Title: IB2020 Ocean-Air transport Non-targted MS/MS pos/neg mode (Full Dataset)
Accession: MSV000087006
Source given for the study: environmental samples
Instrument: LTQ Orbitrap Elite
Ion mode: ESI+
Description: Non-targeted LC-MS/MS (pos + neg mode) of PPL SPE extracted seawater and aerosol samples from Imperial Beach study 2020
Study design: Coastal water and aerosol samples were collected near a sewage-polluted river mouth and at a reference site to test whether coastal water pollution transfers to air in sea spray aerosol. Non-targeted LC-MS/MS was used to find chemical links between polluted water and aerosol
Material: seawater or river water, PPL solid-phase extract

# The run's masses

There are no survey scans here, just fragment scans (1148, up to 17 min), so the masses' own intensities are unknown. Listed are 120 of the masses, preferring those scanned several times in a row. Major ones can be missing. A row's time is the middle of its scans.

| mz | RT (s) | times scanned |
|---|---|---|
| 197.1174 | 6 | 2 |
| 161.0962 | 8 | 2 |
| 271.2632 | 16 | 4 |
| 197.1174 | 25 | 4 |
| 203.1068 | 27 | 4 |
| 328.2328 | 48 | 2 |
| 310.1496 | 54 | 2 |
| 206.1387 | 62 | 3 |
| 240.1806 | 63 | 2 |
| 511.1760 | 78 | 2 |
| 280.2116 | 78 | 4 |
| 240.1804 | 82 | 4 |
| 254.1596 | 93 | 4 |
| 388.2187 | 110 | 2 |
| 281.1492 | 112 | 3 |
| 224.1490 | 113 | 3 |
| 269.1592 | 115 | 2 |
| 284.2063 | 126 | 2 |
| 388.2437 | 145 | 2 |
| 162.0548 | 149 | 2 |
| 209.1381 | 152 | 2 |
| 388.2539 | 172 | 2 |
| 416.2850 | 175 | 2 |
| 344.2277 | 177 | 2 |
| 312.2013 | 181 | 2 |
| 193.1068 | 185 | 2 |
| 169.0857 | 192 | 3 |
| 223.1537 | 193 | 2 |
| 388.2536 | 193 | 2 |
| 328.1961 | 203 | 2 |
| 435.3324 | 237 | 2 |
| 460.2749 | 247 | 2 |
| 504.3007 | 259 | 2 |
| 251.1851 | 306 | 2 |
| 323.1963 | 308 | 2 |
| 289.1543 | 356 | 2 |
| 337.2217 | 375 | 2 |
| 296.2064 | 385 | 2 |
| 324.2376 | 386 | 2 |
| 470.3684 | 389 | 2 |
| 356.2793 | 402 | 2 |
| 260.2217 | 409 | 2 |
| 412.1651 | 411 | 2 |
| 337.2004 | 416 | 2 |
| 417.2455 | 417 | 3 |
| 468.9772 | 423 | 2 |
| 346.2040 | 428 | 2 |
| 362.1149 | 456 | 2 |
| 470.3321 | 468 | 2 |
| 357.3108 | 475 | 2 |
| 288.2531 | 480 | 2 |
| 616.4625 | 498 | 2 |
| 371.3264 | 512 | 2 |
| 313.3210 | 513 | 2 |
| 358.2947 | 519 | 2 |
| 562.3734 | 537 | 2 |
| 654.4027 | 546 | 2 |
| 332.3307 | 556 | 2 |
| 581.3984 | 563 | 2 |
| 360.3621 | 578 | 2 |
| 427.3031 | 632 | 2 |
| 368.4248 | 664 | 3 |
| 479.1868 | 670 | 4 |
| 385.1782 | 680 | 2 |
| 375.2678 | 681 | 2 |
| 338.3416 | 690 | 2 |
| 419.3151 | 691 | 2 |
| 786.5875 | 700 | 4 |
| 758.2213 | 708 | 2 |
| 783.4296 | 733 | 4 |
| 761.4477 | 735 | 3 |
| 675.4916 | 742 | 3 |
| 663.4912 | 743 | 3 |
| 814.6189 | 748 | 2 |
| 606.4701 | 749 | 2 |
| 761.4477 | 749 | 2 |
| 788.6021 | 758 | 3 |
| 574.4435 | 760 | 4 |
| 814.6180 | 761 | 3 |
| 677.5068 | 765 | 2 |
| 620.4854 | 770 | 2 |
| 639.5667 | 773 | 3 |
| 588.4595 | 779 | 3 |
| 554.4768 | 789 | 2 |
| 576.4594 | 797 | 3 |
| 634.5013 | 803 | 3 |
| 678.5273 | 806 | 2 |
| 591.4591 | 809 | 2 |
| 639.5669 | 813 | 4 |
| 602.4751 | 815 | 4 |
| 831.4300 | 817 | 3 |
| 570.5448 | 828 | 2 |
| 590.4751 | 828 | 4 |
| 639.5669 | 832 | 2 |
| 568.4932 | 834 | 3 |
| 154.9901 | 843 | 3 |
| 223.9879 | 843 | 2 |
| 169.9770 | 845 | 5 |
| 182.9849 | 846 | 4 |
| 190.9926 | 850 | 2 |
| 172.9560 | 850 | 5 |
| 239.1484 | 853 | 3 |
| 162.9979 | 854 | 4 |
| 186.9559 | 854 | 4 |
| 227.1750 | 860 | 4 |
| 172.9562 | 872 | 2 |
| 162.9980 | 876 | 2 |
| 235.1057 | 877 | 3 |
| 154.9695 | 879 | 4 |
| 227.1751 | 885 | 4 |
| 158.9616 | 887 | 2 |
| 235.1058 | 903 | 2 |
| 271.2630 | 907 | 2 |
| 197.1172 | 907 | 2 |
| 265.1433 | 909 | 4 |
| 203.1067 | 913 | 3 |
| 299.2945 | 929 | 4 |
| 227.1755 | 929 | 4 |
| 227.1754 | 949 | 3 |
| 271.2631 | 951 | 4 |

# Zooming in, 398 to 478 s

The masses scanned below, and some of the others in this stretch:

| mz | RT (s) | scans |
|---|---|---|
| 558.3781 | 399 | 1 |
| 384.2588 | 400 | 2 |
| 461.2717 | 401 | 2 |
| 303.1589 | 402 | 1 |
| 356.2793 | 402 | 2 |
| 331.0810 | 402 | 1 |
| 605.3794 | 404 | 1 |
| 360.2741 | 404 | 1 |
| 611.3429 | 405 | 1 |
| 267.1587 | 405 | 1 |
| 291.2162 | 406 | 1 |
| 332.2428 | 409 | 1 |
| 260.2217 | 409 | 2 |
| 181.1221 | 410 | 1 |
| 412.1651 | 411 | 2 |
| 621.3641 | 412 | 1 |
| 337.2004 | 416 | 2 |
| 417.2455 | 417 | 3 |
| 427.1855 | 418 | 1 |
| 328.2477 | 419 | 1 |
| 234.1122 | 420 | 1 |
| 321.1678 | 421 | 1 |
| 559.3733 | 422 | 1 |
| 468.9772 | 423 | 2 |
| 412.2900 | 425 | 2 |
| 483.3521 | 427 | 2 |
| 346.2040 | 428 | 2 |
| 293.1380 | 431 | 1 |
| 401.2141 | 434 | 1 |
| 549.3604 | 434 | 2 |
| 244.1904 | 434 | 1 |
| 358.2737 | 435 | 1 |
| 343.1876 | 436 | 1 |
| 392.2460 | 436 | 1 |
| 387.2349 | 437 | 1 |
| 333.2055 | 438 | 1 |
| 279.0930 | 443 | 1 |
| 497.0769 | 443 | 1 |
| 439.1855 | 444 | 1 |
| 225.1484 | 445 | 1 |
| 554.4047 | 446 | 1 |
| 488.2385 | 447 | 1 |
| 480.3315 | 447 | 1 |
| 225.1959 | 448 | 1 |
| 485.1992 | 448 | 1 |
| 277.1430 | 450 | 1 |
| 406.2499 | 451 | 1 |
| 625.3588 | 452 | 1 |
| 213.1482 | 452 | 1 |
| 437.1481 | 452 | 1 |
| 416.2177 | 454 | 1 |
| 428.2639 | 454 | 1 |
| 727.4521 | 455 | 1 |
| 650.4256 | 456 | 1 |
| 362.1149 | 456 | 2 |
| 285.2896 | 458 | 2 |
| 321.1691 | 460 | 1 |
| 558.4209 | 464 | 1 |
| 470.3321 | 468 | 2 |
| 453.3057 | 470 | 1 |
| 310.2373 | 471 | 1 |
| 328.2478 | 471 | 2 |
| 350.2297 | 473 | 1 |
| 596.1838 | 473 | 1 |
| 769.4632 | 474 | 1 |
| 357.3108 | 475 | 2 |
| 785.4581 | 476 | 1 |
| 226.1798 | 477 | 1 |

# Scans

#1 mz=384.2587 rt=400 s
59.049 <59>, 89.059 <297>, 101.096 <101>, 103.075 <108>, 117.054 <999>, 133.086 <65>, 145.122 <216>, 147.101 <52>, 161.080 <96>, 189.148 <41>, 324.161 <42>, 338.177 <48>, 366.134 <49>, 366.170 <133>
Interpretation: Low-mass fragments fit 161.080 C7H13O4+, 147.101 C7H15O3+, 145.122 C8H17O2+, 117.054 C5H9O3+, 103.075 C5H11O2+, 101.096 C6H13O+, 89.059 C4H9O2+, 59.049 C3H7O+. Ranked ion formulas (unconfirmed): C17H38NO8+, score 0.42.

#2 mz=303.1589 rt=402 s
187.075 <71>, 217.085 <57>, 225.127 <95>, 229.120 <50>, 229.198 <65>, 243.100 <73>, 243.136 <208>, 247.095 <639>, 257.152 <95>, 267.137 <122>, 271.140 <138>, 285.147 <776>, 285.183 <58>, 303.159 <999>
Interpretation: Composition C18H23O4+; not identified further.
Annotated peaks:
  303.159: C18H23O4+ (precursor)
  285.147: C18H21O3+ (H2O lost)
  267.137: C18H19O2+ (2 H2O lost)
  257.152: C17H21O2+ (CH2O2 lost)
  247.095: C14H15O4+ (C4H8 lost)
  243.136: C16H19O2+ (C2H4O2 lost)
  243.100: C15H15O3+ (C3H8O lost)
  225.127: C16H17O+ (C2H6O3 lost)
  217.085: C13H13O3+ (C5H10O lost)
  187.075: C12H11O2+

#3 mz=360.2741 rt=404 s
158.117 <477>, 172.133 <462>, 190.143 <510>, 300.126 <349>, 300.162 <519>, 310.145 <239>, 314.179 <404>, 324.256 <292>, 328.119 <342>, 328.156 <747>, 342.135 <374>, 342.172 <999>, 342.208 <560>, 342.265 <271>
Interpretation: Best ion formula, uncertain: C19H38NO5+.

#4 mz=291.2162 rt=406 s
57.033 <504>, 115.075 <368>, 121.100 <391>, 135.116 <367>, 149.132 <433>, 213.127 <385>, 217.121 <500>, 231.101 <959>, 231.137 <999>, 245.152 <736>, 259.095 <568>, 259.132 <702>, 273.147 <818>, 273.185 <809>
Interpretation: Composition C15H31O5+; not identified further. A better scan would help confirm this.

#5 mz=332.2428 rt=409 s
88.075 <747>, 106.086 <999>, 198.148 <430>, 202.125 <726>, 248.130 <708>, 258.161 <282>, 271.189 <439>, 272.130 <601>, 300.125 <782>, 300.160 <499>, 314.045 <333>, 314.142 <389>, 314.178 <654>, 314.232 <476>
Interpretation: Best ion formula, uncertain: C17H34NO5+.

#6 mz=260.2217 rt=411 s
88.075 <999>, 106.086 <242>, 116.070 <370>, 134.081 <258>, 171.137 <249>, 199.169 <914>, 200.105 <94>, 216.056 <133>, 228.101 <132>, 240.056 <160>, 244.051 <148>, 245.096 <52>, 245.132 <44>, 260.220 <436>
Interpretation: C14H30NO3+; most likely C14H29NO3 as [M+H]+. No structure assigned.
Annotated peaks:
  260.220: C14H30NO3+ (precursor)
  199.169: C12H23O2+ (C2H7NO lost)
  171.137: C10H19O2+ (C4H11NO lost)
  134.081: C5H12NO3+
  116.070: C5H10NO2+
  106.086: C4H12NO2+
  88.075: C4H10NO+

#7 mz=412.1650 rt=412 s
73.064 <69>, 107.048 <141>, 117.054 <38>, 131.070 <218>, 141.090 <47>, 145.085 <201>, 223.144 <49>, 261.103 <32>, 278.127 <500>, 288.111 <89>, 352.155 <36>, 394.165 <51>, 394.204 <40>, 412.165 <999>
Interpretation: Tentatively Coelenteramide, O=C(Cc1ccc(O)cc1)Nc1ncc(-c2ccc(O)cc2)nc1Cc1ccccc1 (C25H21N3O3, [M+H]+). Likely class: Benzene and substituted derivatives.
Annotated peaks:
  412.165: C25H22N3O3+ (precursor)
  288.111: C18H14N3O+
  278.127: C17H16N3O+
  145.085: C7H13O3+
  141.090: C8H13O2+
  131.070: C6H11O3+
  117.054: C5H9O3+
  107.048: C7H7O+
  73.064: C4H9O+
Chance of each structure for C25H21N3O3 [M+H]+:
  Coelenteramide, O=C(Cc1ccc(O)cc1)Nc1ncc(-c2ccc(O)cc2)nc1Cc1ccccc1, p=52%
  something else, p=48%

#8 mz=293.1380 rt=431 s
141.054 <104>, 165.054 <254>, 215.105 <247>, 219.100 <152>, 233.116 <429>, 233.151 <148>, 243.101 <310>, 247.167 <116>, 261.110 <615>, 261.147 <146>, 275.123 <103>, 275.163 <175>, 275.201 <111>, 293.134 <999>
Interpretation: Losses from the precursor: CH4O to 261.110, C2H4O2 to 233.116. Ranked ion formulas (unconfirmed): C16H21O5+, score 0.76. If right, neutral C16H20O5, [M+H]+. Assuming C16H21O5+: fragments: 261.110 C15H17O4+, 243.101 C15H15O3+, 233.116 C14H17O3+, 219.100 C13H15O3+, 215.105 C14H15O2+, 165.054 C9H9O3+, 141.054 C7H9O3+.

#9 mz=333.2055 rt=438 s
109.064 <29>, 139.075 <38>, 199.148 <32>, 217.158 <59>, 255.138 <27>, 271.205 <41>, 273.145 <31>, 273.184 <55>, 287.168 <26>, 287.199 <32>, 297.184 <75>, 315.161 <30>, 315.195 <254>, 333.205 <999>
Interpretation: Composition C20H29O4+; not identified further.
Annotated peaks:
  333.205: C20H29O4+ (precursor)
  315.195: C20H27O3+ (H2O lost)
  297.184: C20H25O2+ (2 H2O lost)
  287.199: C19H27O2+ (CH2O2 lost)
  273.184: C18H25O2+ (C2H4O2 lost)
  271.205: C19H27O+ (CH2O3 lost)
  217.158: C15H21O+
  199.148: C15H19+
  139.075: C8H11O2+
  109.064: C7H9O+

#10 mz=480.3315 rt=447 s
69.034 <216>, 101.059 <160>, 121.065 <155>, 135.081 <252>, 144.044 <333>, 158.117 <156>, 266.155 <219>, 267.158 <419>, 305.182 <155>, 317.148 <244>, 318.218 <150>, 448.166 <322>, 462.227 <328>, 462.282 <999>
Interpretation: Best ion formula, uncertain: C27H46NO6+.

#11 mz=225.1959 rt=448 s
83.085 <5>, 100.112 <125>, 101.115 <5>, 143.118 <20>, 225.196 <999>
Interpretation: C13H24N2O, seen as [M+H]+; assigned to Dicyclohexylurea, O=C(NC1CCCCC1)NC1CCCCC1. Likely class: Organic carbonic acids and derivatives.
Annotated peaks:
  225.196: C13H25N2O+ (precursor)
  143.118: C7H15N2O+ from *NC(=O)NC1CCCCC1
  100.112: C6H14N+ from *NC1CCCCC1
  83.085: C6H11+ from *C1CCCCC1
Chance of each structure for C13H24N2O [M+H]+:
  Dicyclohexylurea, O=C(NC1CCCCC1)NC1CCCCC1, p=98%
  something else, p=2%

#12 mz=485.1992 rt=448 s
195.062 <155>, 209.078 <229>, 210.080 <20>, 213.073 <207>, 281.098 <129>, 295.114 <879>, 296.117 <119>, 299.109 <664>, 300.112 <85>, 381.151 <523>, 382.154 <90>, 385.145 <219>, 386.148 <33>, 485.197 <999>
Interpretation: C21H34NaO11+; most likely C21H34O11 as [M+Na]+. No structure assigned. Likely class: Carboxylic acids and derivatives.
Annotated peaks:
  485.197: C21H34NaO11+ (precursor)
  385.145: C16H26NaO9+
  381.151: C17H26NaO8+
  299.109: C12H20NaO7+
  295.114: C13H20NaO6+
  281.098: C12H18NaO6+
  213.073: C8H14NaO5+
  209.078: C9H14NaO4+
  195.062: C8H12NaO4+
Chance of each structure for C21H34O11 [M+Na]+:
  COC(=O)CC(C)OC(=O)CC(C)OC(=O)CC(C)OC(=O)CC(C)OC(=O)CC(C)O (in silico), p=23%
  something else, p=77%

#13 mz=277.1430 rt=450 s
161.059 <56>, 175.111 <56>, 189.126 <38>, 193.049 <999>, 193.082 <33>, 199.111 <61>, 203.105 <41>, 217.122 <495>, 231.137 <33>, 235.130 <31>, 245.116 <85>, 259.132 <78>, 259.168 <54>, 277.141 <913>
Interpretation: Composition C16H21O4+; not identified further.
Annotated peaks:
  277.141: C16H21O4+ (precursor)
  259.132: C16H19O3+ (H2O lost)
  245.116: C15H17O3+ (CH4O lost)
  217.122: C14H17O2+ (C2H4O2 lost)
  203.105: C13H15O2+ (C3H6O2 lost)
  199.111: C14H15O+ (C2H6O3 lost)
  193.049: C10H9O4+ (C6H12 lost)
  175.111: C12H15O+
  161.059: C10H9O2+

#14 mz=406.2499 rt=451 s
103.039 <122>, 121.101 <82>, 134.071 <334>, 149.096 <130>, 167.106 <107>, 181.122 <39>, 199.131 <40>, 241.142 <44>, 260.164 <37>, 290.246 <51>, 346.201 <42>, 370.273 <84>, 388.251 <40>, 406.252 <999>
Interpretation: Losses from the precursor: HCl to 370.273. Low-mass fragments fit 167.106 C10H15O2+, 149.096 C10H13O+, 134.071 C7H8N3+, 121.101 C9H13+, 103.039 C4H7O3+.

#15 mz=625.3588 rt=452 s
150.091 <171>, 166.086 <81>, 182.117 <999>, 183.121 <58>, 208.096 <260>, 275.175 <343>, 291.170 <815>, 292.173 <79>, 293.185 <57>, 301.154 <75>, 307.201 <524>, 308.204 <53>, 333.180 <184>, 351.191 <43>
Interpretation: Best ion formula, uncertain: C34H49N4O7+.
Annotated peaks:
  333.180: C18H25N2O4+
  307.201: C17H27N2O3+
  301.154: C17H21N2O3+
  293.185: C16H25N2O3+
  291.170: C16H23N2O3+
  275.175: C16H23N2O2+
  208.096: C11H14NO3+
  182.117: C10H16NO2+
  166.086: C9H12NO2+
  150.091: C9H12NO+

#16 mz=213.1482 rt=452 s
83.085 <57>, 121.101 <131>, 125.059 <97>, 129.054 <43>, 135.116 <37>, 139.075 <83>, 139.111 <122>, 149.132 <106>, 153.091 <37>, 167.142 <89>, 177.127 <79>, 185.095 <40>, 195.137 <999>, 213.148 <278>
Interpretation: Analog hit: Loliolide | CC1(C)CC(O)CC2(C)OC(=O)C=C12 | [M+H]+ | delta +16.0313 | +CH4. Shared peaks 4, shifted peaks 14. So [M+H]+ of C12H20O3. The formula is firmer than the structure.
Annotated peaks:
  213.148: C12H21O3+ (precursor)
  195.137: C12H19O2+ (H2O lost)
  177.127: C12H17O+ (2 H2O lost)
  167.142: C11H19O+ (CH2O2 lost)
  153.091: C9H13O2+ (C3H8O lost)
  149.132: C11H17+ (CH2O2 + H2O lost)
  139.111: C9H15O+ (C3H6O2 lost)
  139.075: C8H11O2+ (C4H10O lost)
  135.116: C10H15+ (C2H6O3 lost)
  121.101: C9H13+ (C3H8O3 lost)

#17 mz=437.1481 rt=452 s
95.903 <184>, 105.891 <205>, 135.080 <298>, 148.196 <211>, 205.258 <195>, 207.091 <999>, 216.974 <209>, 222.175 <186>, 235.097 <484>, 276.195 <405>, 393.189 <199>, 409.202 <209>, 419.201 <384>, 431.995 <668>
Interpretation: [M+H]+ of C22H21ClN6O2; probably Losartan carboxylic acid, CCCCc1nc(Cl)c(C(=O)O)n1Cc1ccc(-c2ccccc2-c2nn[nH]n2)cc1 or a near isomer.

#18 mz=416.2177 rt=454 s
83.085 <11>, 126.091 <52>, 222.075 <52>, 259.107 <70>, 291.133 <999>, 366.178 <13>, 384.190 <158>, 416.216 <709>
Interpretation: C22H30N3O5+; most likely C22H29N3O5 as [M+H]+. No structure assigned.
Annotated peaks:
  416.216: C22H30N3O5+ (precursor)
  384.190: C21H26N3O4+ (CH4O lost)
  291.133: C15H19N2O4+
  259.107: C14H15N2O3+
  222.075: C11H12NO4+
  126.091: C7H12NO+

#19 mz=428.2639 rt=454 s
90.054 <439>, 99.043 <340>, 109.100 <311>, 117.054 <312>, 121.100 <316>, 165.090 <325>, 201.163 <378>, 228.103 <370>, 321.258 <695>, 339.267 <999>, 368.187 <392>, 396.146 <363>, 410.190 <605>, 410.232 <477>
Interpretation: Best ion formula, uncertain: C22H38NO7+. A better scan would help confirm this.

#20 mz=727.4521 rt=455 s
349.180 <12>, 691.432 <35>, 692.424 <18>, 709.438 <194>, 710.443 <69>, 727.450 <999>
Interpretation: C41H63N2O9+; most likely C41H62N2O9 as [M+H]+. No structure assigned.
Annotated peaks:
  727.450: C41H63N2O9+ (precursor)
  709.438: C41H61N2O8+ (H2O lost)

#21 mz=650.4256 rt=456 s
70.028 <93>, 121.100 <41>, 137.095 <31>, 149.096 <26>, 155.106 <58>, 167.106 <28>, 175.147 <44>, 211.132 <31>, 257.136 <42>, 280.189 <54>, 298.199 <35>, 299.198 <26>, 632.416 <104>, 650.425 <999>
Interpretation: Best ion formula, uncertain: C36H60NO9+.
Annotated peaks:
  650.425: C36H60NO9+ (precursor)
  299.198: C20H27O2+
  298.199: C16H28NO4+
  280.189: C16H26NO3+
  257.136: C13H21O5+
  211.132: C12H19O3+
  175.147: C13H19+
  167.106: C10H15O2+
  155.106: C9H15O2+
  149.096: C10H13O+
  137.095: C9H13O+
  121.100: C9H13+
  70.028: C3H4NO+

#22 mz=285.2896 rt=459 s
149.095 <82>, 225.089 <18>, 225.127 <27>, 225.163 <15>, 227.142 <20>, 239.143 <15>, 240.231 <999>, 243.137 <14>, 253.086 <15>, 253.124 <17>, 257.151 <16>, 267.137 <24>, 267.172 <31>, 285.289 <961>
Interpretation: [M+H]+ of C17H36N2O; a weak lead is N-[3-(Dimethylamino)propyl]dodecanamide, CCCCCCCCCCCC(=O)NCCCN(C)C or something close to it.
Annotated peaks:
  285.289: C17H37N2O+ (precursor)
  240.231: C15H30NO+ (C2H7N lost)

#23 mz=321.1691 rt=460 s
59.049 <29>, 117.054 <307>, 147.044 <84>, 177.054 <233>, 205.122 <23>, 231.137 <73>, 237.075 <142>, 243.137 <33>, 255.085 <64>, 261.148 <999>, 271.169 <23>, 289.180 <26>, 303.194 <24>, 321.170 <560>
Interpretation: C18H25O5+; most likely C18H24O5 as [M+H]+. No structure assigned.
Annotated peaks:
  321.170: C18H25O5+ (precursor)
  261.148: C16H21O3+ (C2H4O2 lost)
  237.075: C12H13O5+ (C6H12 lost)
  231.137: C15H19O2+ (C3H6O3 lost)
  177.054: C10H9O3+
  147.044: C9H7O2+
  117.054: C5H9O3+

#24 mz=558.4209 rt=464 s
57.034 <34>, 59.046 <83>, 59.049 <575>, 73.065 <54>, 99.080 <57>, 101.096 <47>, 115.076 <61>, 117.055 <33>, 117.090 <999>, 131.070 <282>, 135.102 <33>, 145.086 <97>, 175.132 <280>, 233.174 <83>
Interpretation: Tentatively PPG (9), CC(O)COC(C)COC(C)COC(C)COC(C)COC(C)COC(C)COC(C)COC(C)CO (C27H56O10, [M+NH4]+).
Annotated peaks:
  233.174: C12H25O4+
  175.132: C9H19O3+
  145.086: C7H13O3+
  131.070: C6H11O3+
  117.090: C6H13O2+
  115.076: C6H11O2+
  101.096: C6H13O+
  99.080: C6H11O+
  73.065: C4H9O+
  59.049: C3H7O+
Chance of each structure for C27H56O10 [M+NH4]+:
  PPG (9), CC(O)COC(C)COC(C)COC(C)COC(C)COC(C)COC(C)COC(C)COC(C)CO, p=68%
  something else, p=32%

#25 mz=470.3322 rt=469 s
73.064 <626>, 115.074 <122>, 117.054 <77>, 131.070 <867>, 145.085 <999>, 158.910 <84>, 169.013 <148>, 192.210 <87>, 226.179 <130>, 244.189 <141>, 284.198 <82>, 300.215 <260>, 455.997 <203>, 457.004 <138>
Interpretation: C22H48NO9+; most likely C22H44O9 as [M+NH4]+. No structure assigned.
Annotated peaks:
  244.189: C13H26NO3+
  226.179: C13H24NO2+
  169.013: C7H5O5+
  145.085: C7H13O3+
  131.070: C6H11O3+
  117.054: C5H9O3+
  115.074: C6H11O2+
  73.064: C4H9O+
Chance of each structure for C22H44O9 [M+NH4]+:
  CCOC(=O)CCOCCOCCOCCOCCOCCOCCOCC(C)CC, p=12%
  CCCCCOCCOCCOCCOCCOCCOCCOCCC(=O)OCC, p=5%
  something else, p=83%

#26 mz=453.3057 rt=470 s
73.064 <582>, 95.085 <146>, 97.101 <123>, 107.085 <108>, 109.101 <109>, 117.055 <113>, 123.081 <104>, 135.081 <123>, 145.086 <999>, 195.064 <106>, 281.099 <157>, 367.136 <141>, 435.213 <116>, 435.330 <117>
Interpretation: Elutes with scan 25, and together they fit one molecule, C22H44O9, as [M+NH4]+ there and [M+H]+ here. The ion is then C22H45O9+.
Annotated peaks:
  195.064: C10H11O4+
  145.086: C7H13O3+
  135.081: C9H11O+
  117.055: C5H9O3+
  109.101: C8H13+
  107.085: C8H11+
  97.101: C7H13+
  95.085: C7H11+
  73.064: C4H9O+

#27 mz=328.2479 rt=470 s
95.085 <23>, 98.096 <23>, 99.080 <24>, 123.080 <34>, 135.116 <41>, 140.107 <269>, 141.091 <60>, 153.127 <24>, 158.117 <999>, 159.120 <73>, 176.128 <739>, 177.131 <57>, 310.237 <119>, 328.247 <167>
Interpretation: C18H33NO4, [M+H]+, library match (level 2). SMILES CC(C)CC1NC(=O)CCCCCCCC(C)OC(=O)CC1O.
Annotated peaks:
  328.247: C18H34NO4+ (precursor)
  310.237: C18H32NO3+ (H2O lost)
  176.128: C8H18NO3+
  158.117: C8H16NO2+
  140.107: C8H14NO+
  135.116: C10H15+
  123.080: C8H11O+

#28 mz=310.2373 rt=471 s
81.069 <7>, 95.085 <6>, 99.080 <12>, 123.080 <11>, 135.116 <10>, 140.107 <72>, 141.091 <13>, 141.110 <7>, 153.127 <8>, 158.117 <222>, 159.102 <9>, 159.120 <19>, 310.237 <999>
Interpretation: Appears at about the same time as scan 27, and the two masses fit one molecule, C18H33NO4, as [M+H]+ there and [M+H-H2O]+ here. The ion is then C18H32NO3+.
Annotated peaks:
  310.237: C18H32NO3+ (precursor)
  159.102: C8H15O3+
  158.117: C8H16NO2+
  141.091: C8H13O2+
  140.107: C8H14NO+
  135.116: C10H15+
  123.080: C8H11O+
  99.080: C6H11O+

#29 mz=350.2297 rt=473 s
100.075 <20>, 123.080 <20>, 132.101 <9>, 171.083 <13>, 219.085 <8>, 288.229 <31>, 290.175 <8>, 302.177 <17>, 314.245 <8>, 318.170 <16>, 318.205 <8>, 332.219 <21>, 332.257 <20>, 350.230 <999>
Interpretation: Appears at about the same time as scan 27, and together they fit one molecule, C18H33NO4, as [M+H]+ there and [M+Na]+ here. That would make the ion C18H33NNaO4+.
Annotated peaks:
  350.230: C18H33NNaO4+ (precursor)
  332.219: C18H31NNaO3+ (H2O lost)
  288.229: C17H31NNaO+ (CH2O3 lost)
  132.101: C6H14NO2+
  123.080: C8H11O+
  100.075: C5H10NO+

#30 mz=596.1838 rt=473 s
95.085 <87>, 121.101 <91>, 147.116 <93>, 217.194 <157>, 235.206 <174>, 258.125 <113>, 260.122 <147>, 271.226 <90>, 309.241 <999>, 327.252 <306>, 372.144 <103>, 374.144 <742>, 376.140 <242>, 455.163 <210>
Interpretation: Losses from the precursor: C2H8NO4P to 455.163. Low-mass fragments fit 147.116 C11H15+, 121.101 C9H13+, 95.085 C7H11+.

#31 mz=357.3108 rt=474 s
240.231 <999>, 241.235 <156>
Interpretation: Composition C20H41N2O3+; not identified further.
Annotated peaks:
  240.231: C15H30NO+

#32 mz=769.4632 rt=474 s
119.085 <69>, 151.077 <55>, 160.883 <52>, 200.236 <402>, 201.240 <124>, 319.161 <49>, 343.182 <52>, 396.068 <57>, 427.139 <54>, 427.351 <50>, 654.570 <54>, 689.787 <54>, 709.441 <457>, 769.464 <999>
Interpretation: Losses from the precursor: C2H4O2 to 709.441. Low-mass fragments fit 119.085 C9H11+.

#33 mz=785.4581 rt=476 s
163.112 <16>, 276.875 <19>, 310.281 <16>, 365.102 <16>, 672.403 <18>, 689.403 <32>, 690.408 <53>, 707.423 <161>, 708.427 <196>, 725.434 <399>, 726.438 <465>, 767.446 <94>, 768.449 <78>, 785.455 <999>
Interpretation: Losses from the precursor: H2O to 767.446, C2H4O2 to 725.434.

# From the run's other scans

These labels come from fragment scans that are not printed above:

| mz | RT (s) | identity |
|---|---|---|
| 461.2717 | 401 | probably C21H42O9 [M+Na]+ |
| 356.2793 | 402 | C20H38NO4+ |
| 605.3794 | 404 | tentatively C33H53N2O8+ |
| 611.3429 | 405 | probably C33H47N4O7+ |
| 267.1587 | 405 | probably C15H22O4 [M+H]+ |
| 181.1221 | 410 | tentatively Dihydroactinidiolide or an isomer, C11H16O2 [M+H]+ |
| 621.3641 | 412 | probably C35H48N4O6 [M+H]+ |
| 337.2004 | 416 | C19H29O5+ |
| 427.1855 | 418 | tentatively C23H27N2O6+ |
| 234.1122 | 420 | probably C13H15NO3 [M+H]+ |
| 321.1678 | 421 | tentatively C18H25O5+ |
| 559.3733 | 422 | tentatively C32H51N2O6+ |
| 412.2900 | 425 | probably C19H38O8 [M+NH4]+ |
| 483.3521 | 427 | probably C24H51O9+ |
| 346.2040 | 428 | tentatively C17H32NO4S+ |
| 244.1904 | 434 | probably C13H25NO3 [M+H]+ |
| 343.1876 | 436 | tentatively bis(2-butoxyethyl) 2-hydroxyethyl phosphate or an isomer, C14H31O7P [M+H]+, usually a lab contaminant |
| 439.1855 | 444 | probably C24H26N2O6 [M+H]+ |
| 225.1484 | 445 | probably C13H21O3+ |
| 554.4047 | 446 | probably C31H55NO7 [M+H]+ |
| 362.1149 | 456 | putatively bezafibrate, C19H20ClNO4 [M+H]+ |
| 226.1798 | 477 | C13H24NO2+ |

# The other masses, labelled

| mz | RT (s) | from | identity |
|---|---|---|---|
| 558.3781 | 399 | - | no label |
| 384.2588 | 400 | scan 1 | no label |
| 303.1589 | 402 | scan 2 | C18H23O4+ |
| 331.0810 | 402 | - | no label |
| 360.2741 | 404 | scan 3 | tentatively C19H38NO5+ |
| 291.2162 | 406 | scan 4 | probably C15H31O5+ |
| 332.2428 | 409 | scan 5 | tentatively C17H34NO5+ |
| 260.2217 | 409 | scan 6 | probably C14H29NO3 [M+H]+ |
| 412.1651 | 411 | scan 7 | tentatively Coelenteramide, C25H21N3O3 [M+H]+ |
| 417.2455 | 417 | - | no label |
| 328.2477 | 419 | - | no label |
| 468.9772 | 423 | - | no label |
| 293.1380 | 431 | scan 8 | no label |
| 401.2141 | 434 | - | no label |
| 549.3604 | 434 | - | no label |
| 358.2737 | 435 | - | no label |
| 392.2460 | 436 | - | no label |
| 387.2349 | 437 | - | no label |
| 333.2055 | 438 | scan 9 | C20H29O4+ |
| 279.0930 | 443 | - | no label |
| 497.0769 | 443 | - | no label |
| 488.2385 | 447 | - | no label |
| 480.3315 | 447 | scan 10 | tentatively C27H46NO6+ |
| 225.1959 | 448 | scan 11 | Dicyclohexylurea, C13H24N2O [M+H]+, usually a lab contaminant |
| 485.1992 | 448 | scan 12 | probably C21H34O11 [M+Na]+ |
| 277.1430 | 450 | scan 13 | C16H21O4+ |
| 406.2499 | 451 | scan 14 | no label |
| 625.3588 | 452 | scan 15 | tentatively C34H49N4O7+ |
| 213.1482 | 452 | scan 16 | probably C12H20O3 [M+H]+ |
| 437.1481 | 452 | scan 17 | likely Losartan carboxylic acid or an isomer, C22H21ClN6O2 [M+H]+ |
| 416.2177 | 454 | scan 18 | probably C22H29N3O5 [M+H]+ |
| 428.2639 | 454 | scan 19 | tentatively C22H38NO7+ |
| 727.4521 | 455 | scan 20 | probably C41H62N2O9 [M+H]+ |
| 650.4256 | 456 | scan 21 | tentatively C36H60NO9+ |
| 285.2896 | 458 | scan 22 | tentatively N-[3-(Dimethylamino)propyl]dodecanamide or an isomer, C17H36N2O [M+H]+, usually a lab contaminant |
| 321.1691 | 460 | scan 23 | probably C18H24O5 [M+H]+ |
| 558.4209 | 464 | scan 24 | tentatively PPG (9), C27H56O10 [M+NH4]+, usually a lab contaminant |
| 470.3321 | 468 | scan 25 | probably C22H44O9 [M+NH4]+ |
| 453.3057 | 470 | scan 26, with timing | probably [M+H]+ of the molecule that gives 470.3321 (C22H44O9) |
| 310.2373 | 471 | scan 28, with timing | probably [M+H-H2O]+ of the molecule that gives 328.2478 (putatively CC(C)CC1NC(=O)CCCCCCCC(C)OC(=O)CC1O) |
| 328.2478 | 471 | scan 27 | putatively CC(C)CC1NC(=O)CCCCCCCC(C)OC(=O)CC1O, C18H33NO4 [M+H]+ |
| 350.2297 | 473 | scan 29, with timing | probably [M+Na]+ of the molecule that gives 328.2478 (putatively CC(C)CC1NC(=O)CCCCCCCC(C)OC(=O)CC1O) |
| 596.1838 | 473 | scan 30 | no label |
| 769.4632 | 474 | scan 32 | no label |
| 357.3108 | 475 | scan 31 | C20H41N2O3+ |
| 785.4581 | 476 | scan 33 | no label |

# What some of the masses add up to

- At 468 s, 2 masses probably come from one molecule, C22H44O9: 470.3321 [M+NH4]+ and 453.3057 [M+H]+.
- At 471 s, 3 masses probably come from one molecule, putatively CC(C)CC1NC(=O)CCCCCCCC(C)OC(=O)CC1O (C18H33NO4): 328.2478 [M+H]+, 350.2297 [M+Na]+ and 310.2373 [M+H-H2O]+.